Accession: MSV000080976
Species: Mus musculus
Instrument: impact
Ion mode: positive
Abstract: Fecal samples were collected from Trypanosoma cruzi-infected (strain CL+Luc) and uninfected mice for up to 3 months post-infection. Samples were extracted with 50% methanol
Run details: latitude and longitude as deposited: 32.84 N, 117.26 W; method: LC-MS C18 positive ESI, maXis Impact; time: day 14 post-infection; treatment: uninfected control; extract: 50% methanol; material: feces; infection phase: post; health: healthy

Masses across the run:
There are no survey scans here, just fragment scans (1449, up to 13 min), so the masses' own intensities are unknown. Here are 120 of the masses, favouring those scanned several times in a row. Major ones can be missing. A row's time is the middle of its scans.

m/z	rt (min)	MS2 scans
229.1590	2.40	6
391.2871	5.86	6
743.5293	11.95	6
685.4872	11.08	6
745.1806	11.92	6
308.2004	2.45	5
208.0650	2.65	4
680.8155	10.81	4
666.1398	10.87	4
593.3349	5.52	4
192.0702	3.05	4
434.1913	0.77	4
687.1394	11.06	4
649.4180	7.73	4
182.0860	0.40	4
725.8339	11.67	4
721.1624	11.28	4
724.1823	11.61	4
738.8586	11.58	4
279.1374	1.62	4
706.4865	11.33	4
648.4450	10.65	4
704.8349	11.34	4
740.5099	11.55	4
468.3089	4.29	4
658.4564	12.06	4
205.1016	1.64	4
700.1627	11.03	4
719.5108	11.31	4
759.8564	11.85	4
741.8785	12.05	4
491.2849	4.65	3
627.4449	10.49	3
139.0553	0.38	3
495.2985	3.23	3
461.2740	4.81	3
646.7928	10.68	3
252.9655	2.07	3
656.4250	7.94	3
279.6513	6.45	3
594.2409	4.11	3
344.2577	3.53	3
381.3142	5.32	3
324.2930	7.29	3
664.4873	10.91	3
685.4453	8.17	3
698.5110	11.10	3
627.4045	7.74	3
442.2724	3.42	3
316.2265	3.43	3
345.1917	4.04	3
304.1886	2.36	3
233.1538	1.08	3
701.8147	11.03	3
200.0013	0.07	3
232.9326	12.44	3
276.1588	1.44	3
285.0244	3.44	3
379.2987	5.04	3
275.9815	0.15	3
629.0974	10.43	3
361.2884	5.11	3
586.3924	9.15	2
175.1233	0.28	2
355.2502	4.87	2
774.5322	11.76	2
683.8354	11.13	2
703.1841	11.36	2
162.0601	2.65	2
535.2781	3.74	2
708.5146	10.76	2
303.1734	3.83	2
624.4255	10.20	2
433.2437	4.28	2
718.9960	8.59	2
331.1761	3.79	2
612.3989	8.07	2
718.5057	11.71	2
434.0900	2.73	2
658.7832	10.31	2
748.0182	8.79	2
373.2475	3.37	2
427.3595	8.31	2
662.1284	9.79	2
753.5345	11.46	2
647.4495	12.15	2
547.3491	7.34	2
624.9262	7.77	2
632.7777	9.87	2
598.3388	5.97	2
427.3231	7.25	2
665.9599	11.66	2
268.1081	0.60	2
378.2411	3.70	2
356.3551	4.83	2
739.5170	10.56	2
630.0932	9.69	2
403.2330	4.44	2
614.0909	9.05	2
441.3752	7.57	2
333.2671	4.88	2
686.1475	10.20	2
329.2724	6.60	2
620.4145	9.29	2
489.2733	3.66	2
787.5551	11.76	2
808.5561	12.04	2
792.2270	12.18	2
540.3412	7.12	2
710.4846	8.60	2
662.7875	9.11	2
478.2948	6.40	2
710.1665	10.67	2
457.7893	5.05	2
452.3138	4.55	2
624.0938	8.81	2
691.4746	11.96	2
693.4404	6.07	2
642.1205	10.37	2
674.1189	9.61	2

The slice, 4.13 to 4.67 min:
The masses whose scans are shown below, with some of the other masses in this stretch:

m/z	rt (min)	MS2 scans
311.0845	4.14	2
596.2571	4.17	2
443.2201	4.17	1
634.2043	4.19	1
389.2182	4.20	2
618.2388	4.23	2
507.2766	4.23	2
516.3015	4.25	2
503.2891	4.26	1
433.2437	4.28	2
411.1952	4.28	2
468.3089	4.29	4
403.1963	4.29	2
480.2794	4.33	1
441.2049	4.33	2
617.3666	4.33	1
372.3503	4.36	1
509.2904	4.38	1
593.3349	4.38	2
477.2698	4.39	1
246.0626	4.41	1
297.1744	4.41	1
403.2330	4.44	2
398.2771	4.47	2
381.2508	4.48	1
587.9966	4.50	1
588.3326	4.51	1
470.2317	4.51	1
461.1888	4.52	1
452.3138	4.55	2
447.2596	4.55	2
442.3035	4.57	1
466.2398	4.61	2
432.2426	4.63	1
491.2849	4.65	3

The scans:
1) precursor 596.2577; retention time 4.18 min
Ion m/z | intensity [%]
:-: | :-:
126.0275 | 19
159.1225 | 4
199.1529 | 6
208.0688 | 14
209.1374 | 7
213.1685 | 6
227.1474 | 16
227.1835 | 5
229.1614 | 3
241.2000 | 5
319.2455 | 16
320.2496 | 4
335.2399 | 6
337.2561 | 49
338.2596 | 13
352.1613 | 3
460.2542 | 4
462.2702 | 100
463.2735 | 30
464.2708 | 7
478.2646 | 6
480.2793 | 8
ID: Tentatively 3-Sulfocholyltaurine, CC(CCC(=O)NCCS(=O)(=O)O)C1CCC2C3C(O)CC4CC(OS(=O)(=O)O)CCC4(C)C3CC(O)C12C or a related isomer (C26H45NO10S2, [M+H]+). Class: Steroids and steroid derivatives.
Peak formulas, by exact mass: 159.1225 C9H19S+; 199.1529 C12H23S+; 209.1374 C13H21S+; 213.1685 C13H25S+; 227.1474 C13H23OS+; 227.1835 C14H27S+; 241.2000 C15H29S+
Chance of each structure for C26H45NO10S2 [M+H]+: 3-Sulfocholyltaurine, CC(CCC(=O)NCCS(=O)(=O)O)C1CCC2C3C(O)CC4CC(OS(=O)(=O)O)CCC4(C)C3CC(O)C12C 0.40; CC(CCC(=O)NCCS(=O)(=O)O)C1CCC2C3C(OS(=O)(=O)O)CC4CC(O)CCC4(C)C3CC(O)C12C 0.13; CC(CCC(=O)NCCS(=O)(=O)O)C1CCC2C3C(OS(=O)(=O)O)C(O)C4CC(O)CCC4(C)C3CCC12C 0.06; something else 0.41

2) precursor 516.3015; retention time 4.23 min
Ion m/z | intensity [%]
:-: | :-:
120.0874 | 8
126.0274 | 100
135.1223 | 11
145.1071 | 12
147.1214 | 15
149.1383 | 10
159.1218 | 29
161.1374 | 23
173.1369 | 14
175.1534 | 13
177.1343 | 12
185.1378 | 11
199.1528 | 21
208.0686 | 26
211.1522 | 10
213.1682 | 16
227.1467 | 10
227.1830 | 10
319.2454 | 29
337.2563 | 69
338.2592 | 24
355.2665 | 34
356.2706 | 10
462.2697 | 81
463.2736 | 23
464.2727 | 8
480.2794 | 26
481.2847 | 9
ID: Composition C26H46NO7S+; not identified further. Class: Steroids and steroid derivatives.
Peak formulas, by exact mass: 147.1214 C8H19S+; 159.1218 C9H19S+; 161.1374 C9H21S+; 173.1369 C10H21S+; 185.1378 C11H21S+; 199.1528 C12H23S+; 211.1522 C13H23S+; 213.1682 C13H25S+; 227.1467 C13H23OS+; 227.1830 C14H27S+; 462.2697 C26H40NO4S+ loss of 3 H2O; 480.2794 C26H42NO5S+ loss of 2 H2O

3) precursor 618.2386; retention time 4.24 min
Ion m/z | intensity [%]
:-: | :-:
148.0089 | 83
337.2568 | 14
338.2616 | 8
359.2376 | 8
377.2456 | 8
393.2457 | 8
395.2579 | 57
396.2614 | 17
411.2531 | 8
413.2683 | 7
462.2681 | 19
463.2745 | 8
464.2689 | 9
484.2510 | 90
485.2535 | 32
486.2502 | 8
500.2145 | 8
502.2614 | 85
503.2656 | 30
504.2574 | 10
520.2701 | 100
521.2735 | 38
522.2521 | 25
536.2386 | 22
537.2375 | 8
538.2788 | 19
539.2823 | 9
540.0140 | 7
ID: Comes out with scan 1, and together they fit one molecule, C26H45NO10S2, as [M+H]+ there and [M+Na]+ here. That would make the ion C26H45NNaO10S2+.

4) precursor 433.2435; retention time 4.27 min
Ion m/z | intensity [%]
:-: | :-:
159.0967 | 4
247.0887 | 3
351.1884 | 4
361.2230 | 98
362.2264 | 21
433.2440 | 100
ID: C19H38NaO9+; most likely C19H38O9 as [M+Na]+. No structure assigned. Class: Carboxylic acids and derivatives.
Chance of each structure for C19H38O9 [M+Na]+: CCCCOCCOCCOCCOCCOCCOCCOCCC(=O)O 0.23; something else 0.77

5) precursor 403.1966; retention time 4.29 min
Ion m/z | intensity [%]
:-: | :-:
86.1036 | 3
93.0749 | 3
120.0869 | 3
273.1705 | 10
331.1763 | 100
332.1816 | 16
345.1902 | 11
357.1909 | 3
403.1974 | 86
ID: C17H32NaO9+; most likely C17H32O9 as [M+Na]+. No structure assigned. Class: Carboxylic acids and derivatives.
Chance of each structure for C17H32O9 [M+Na]+: C=CCOCCOCCOCCOCCOCCOCCOCC(=O)O 0.21; C=COCCOCCOCCOCCOCCOCCOCCC(=O)O 0.13; C=CC(=O)OCCOCCOCCOCCOCCOCCOCCO 0.04; something else 0.62

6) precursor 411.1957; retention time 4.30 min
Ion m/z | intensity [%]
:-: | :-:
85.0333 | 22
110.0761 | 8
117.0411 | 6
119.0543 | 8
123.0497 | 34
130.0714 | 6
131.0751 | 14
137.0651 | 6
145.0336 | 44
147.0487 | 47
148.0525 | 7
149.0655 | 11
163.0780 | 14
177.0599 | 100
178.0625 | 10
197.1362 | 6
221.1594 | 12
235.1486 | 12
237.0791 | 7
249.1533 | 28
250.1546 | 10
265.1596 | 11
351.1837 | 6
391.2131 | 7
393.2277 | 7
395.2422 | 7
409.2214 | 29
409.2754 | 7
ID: Composition C23H27N2O5+; not identified further. This scan alone may not settle the call.

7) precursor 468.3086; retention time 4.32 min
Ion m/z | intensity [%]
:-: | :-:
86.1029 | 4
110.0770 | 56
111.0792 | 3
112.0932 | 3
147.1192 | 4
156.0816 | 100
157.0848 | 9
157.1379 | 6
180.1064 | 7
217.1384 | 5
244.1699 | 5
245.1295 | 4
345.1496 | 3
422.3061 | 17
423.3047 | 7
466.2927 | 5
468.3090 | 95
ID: C24H42N3O6+; most likely C24H41N3O6 as [M+H]+. No structure assigned. This scan alone may not settle the call.
Peak formulas, by exact mass: 156.0816 C11H10N+; 244.1699 C16H22NO+; 422.3061 C23H40N3O4+ loss of CH2O2; 468.3090 C24H42N3O6+ precursor

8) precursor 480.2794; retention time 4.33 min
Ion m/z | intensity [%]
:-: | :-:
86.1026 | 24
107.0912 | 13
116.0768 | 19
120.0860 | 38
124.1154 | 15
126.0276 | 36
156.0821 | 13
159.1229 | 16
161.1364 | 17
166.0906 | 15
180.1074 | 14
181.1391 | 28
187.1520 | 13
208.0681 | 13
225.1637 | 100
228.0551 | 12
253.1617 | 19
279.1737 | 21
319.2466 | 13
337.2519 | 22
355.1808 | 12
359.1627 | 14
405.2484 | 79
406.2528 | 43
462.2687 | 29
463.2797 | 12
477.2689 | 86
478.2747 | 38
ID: Composition C26H42NO5S+; not identified further. This scan alone may not settle the call.
Peak formulas, by exact mass: 120.0860 C5H14NS+; 156.0821 C11H10N+; 161.1364 C9H21S+; 166.0906 C6H16NO2S+; 180.1074 C7H18NO2S+; 187.1520 C11H23S+; 225.1637 C17H21+; 337.2519 C24H33O+; 405.2484 C24H37O3S+ loss of C2H5NO2; 462.2687 C26H40NO4S+ loss of H2O

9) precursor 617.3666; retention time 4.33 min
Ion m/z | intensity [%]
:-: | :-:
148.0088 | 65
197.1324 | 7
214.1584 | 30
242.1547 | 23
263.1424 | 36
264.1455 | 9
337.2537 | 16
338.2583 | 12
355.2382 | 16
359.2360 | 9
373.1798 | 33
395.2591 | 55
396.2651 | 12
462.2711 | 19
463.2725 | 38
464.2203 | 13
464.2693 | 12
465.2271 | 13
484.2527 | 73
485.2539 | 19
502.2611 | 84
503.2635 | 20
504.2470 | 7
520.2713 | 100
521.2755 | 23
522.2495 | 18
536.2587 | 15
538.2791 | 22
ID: C31H49N6O7+; most likely C31H48N6O7 as [M+H]+. No structure assigned. Class: Polypeptides. This scan alone may not settle the call.
Peak formulas, by exact mass: 197.1324 C15H17+; 242.1547 C16H20NO+; 373.1798 C20H25N2O5+; 462.2711 C23H36N5O5+ loss of C8H13NO2; 464.2203 C21H30N5O7+ loss of C10H19N; 464.2693 C25H38NO7+ loss of C6H11N5; 504.2470 C24H34N5O7+ loss of C7H15N

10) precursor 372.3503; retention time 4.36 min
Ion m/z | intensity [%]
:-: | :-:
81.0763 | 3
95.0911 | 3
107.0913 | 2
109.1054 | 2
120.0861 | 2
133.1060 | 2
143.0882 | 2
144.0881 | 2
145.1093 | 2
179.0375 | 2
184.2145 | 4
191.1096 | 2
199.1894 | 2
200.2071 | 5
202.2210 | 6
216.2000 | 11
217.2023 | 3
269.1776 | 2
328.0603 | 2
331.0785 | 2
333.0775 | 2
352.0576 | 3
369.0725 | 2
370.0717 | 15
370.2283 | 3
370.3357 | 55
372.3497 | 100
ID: Composition C22H46NO3+; not identified further. This scan alone may not settle the call.

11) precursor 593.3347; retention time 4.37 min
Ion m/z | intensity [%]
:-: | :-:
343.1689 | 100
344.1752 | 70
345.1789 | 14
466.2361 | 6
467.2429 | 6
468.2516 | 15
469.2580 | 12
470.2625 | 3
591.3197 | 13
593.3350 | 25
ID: C33H45N4O6+; most likely C33H44N4O6 as [M+H]+. No structure assigned.
Peak formulas, by exact mass: 466.2361 C26H32N3O5+ loss of C7H13NO; 467.2429 C28H35O6+ loss of C5H10N4; 468.2516 C26H34N3O5+ loss of C7H11NO; 469.2580 C28H37O6+ loss of C5H8N4; 593.3350 C33H45N4O6+ precursor
Chance of each structure for C33H44N4O6 [M+H]+: CCC1=C(C)C(=O)NC1CC1=NC(=Cc2[nH]c(CC3NC(=O)C(CC)C3C)c(C)c2CCC(=O)O)C(CCC(=O)O)=C1C (in silico) 0.12; CCC=C(C)C(Cc1[nH]c(C=C2N=C(CC3NC(=O)C(C)=C3CC)C(C)=C2CCC(=O)O)c(CCC(=O)O)c1C)NC=O 0.04; something else 0.84

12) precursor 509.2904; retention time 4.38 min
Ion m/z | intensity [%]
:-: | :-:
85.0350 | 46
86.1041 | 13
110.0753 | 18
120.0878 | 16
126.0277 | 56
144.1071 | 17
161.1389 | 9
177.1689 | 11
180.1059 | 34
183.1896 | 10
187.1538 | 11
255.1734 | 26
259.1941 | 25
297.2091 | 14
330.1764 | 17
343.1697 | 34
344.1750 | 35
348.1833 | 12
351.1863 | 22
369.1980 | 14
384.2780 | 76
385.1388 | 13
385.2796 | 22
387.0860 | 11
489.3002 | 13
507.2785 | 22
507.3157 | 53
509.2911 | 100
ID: C23H45N2O8S+; most likely C23H44N2O8S as [M+H]+. No structure assigned.
Peak formulas, by exact mass: 180.1059 C7H18NO2S+; 187.1538 C11H23S+; 255.1734 C13H23N2O3+; 297.2091 C17H29O4+; 330.1764 C16H28NO4S+ loss of C7H17NO4; 348.1833 C16H30NO5S+ loss of C7H15NO3; 351.1863 C16H31O6S+ loss of C7H14N2O2; 369.1980 C16H33O7S+ loss of C7H12N2O; 384.2780 C21H38NO5+ loss of C2H7NO3S; 509.2911 C23H45N2O8S+ precursor
Chance of each structure for C23H44N2O8S [M+H]+: C[N+](C)(C)CC(CC(=O)[O-])OC(=O)CCCCCCCCCCCCC(=O)NCCS(=O)(=O)O (in silico) 0.23; something else 0.77

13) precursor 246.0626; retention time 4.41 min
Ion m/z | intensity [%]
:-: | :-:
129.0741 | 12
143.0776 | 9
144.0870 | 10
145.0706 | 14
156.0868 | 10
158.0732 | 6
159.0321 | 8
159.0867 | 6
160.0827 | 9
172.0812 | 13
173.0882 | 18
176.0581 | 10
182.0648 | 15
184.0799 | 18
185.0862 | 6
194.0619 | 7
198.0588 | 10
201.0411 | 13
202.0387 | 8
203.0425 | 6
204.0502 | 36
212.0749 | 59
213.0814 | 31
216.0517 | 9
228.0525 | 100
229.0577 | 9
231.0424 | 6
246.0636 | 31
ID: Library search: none. No formula scored well. Precursor loses H2O to 228.0525, H2S to 212.0749, CH3NO to 201.0411, CH4S to 198.0588.

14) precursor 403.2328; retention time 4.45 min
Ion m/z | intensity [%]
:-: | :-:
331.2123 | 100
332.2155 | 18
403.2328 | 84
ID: C18H36NaO8+; most likely C18H36O8 as [M+Na]+. No structure assigned.

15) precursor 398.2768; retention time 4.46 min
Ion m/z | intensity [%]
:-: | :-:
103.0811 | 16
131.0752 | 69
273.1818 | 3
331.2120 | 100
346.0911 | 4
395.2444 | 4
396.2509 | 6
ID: Comes out with scan 14, and the two masses fit one molecule, C18H36O8, as [M+Na]+ there and [M+NH4]+ here. The ion is then C18H40NO8+.
Peak formulas, by exact mass: 331.2120 C17H31O6+

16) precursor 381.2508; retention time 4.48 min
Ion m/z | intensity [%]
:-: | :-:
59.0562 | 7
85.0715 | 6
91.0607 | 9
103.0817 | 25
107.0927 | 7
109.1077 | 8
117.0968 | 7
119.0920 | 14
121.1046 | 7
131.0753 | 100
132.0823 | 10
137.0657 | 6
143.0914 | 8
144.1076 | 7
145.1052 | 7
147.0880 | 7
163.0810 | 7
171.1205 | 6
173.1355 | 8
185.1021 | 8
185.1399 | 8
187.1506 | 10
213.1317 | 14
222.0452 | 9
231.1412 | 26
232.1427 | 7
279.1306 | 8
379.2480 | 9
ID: Elutes with scan 14, and together they fit one molecule, C18H36O8, as [M+Na]+ there and [M+H]+ here. So this ion is probably C18H37O8+.

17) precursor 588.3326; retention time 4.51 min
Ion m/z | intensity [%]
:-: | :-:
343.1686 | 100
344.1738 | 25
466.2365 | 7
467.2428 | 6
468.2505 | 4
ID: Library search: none. Candidate ion formulas, none certain: C29H51NO9P+ 0.12.

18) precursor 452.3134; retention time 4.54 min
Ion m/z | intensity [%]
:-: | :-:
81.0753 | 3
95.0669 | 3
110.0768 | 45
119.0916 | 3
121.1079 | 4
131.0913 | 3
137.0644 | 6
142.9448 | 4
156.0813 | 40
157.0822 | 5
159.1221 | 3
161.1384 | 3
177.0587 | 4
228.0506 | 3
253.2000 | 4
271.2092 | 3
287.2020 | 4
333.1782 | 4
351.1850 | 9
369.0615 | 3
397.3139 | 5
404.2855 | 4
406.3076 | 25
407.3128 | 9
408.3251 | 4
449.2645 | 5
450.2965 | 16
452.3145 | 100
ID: Ion formula probably C24H42N3O5+.

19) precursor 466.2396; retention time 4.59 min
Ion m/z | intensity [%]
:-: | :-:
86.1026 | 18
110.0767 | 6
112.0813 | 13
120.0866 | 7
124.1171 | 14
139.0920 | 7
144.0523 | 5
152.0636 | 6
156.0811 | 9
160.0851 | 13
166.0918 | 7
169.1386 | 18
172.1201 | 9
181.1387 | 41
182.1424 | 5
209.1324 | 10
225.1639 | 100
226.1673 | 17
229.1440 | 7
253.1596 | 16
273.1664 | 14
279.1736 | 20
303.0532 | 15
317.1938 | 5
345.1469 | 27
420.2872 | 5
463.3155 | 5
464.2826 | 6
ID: C23H36N3O5S+; most likely C23H35N3O5S as [M+H]+. No structure assigned.
Peak formulas, by exact mass: 156.0811 C11H10N+; 166.0918 C6H16NO2S+; 225.1639 C17H21+; 229.1440 C12H21O4+

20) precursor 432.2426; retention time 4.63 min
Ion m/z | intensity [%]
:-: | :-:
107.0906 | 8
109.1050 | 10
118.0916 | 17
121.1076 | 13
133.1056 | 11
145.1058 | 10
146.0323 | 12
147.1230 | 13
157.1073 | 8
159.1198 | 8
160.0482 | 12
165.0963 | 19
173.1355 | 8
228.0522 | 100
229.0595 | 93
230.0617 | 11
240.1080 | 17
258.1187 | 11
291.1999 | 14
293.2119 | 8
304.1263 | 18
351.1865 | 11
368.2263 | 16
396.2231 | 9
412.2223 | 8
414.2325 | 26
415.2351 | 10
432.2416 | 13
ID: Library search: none. No formula scored well. Precursor loses H2O to 414.2325, CH2O2 + H2O to 368.2263.

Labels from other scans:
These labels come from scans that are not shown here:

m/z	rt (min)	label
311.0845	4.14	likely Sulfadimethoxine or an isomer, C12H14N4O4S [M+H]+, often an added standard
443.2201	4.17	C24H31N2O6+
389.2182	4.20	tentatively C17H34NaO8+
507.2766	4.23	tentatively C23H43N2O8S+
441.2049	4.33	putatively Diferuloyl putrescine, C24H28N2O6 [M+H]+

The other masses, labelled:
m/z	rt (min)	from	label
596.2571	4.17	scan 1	tentatively 3-Sulfocholyltaurine or an isomer, C26H45NO10S2 [M+H]+
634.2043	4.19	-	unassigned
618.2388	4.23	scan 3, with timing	probably [M+Na]+ of the molecule that gives 596.2571 (tentatively 3-Sulfocholyltaurine or an isomer)
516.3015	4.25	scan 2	C26H46NO7S+
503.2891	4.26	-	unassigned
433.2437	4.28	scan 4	probably C19H38O9 [M+Na]+
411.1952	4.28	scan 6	probably C23H27N2O5+
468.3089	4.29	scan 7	probably C24H41N3O6 [M+H]+
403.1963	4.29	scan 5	probably C17H32O9 [M+Na]+
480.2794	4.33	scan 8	probably C26H42NO5S+
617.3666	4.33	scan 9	probably C31H48N6O7 [M+H]+
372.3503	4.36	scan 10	probably C22H46NO3+
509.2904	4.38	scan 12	probably C23H44N2O8S [M+H]+
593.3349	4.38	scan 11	probably C33H44N4O6 [M+H]+
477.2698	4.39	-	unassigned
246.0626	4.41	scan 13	unassigned
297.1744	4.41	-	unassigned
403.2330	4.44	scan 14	probably C18H36O8 [M+Na]+
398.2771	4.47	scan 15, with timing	probably [M+NH4]+ of the molecule that gives 403.2330 (C18H36O8)
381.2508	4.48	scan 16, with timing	probably [M+H]+ of the molecule that gives 403.2330 (C18H36O8)
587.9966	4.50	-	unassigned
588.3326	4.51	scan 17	unassigned
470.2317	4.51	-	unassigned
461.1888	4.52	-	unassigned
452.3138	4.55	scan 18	tentatively C24H42N3O5+
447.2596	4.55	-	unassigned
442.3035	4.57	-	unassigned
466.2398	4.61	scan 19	probably C23H35N3O5S [M+H]+
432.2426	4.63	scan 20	unassigned
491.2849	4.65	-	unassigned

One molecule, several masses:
- At 4.17 min, 2 masses probably come from one molecule, tentatively 3-Sulfocholyltaurine or an isomer (C26H45NO10S2): 596.2571 [M+H]+ and 618.2388 [M+Na]+.
- At 4.44 min, 3 masses probably come from one molecule, C18H36O8: 403.2330 [M+Na]+, 381.2508 [M+H]+ and 398.2771 [M+NH4]+.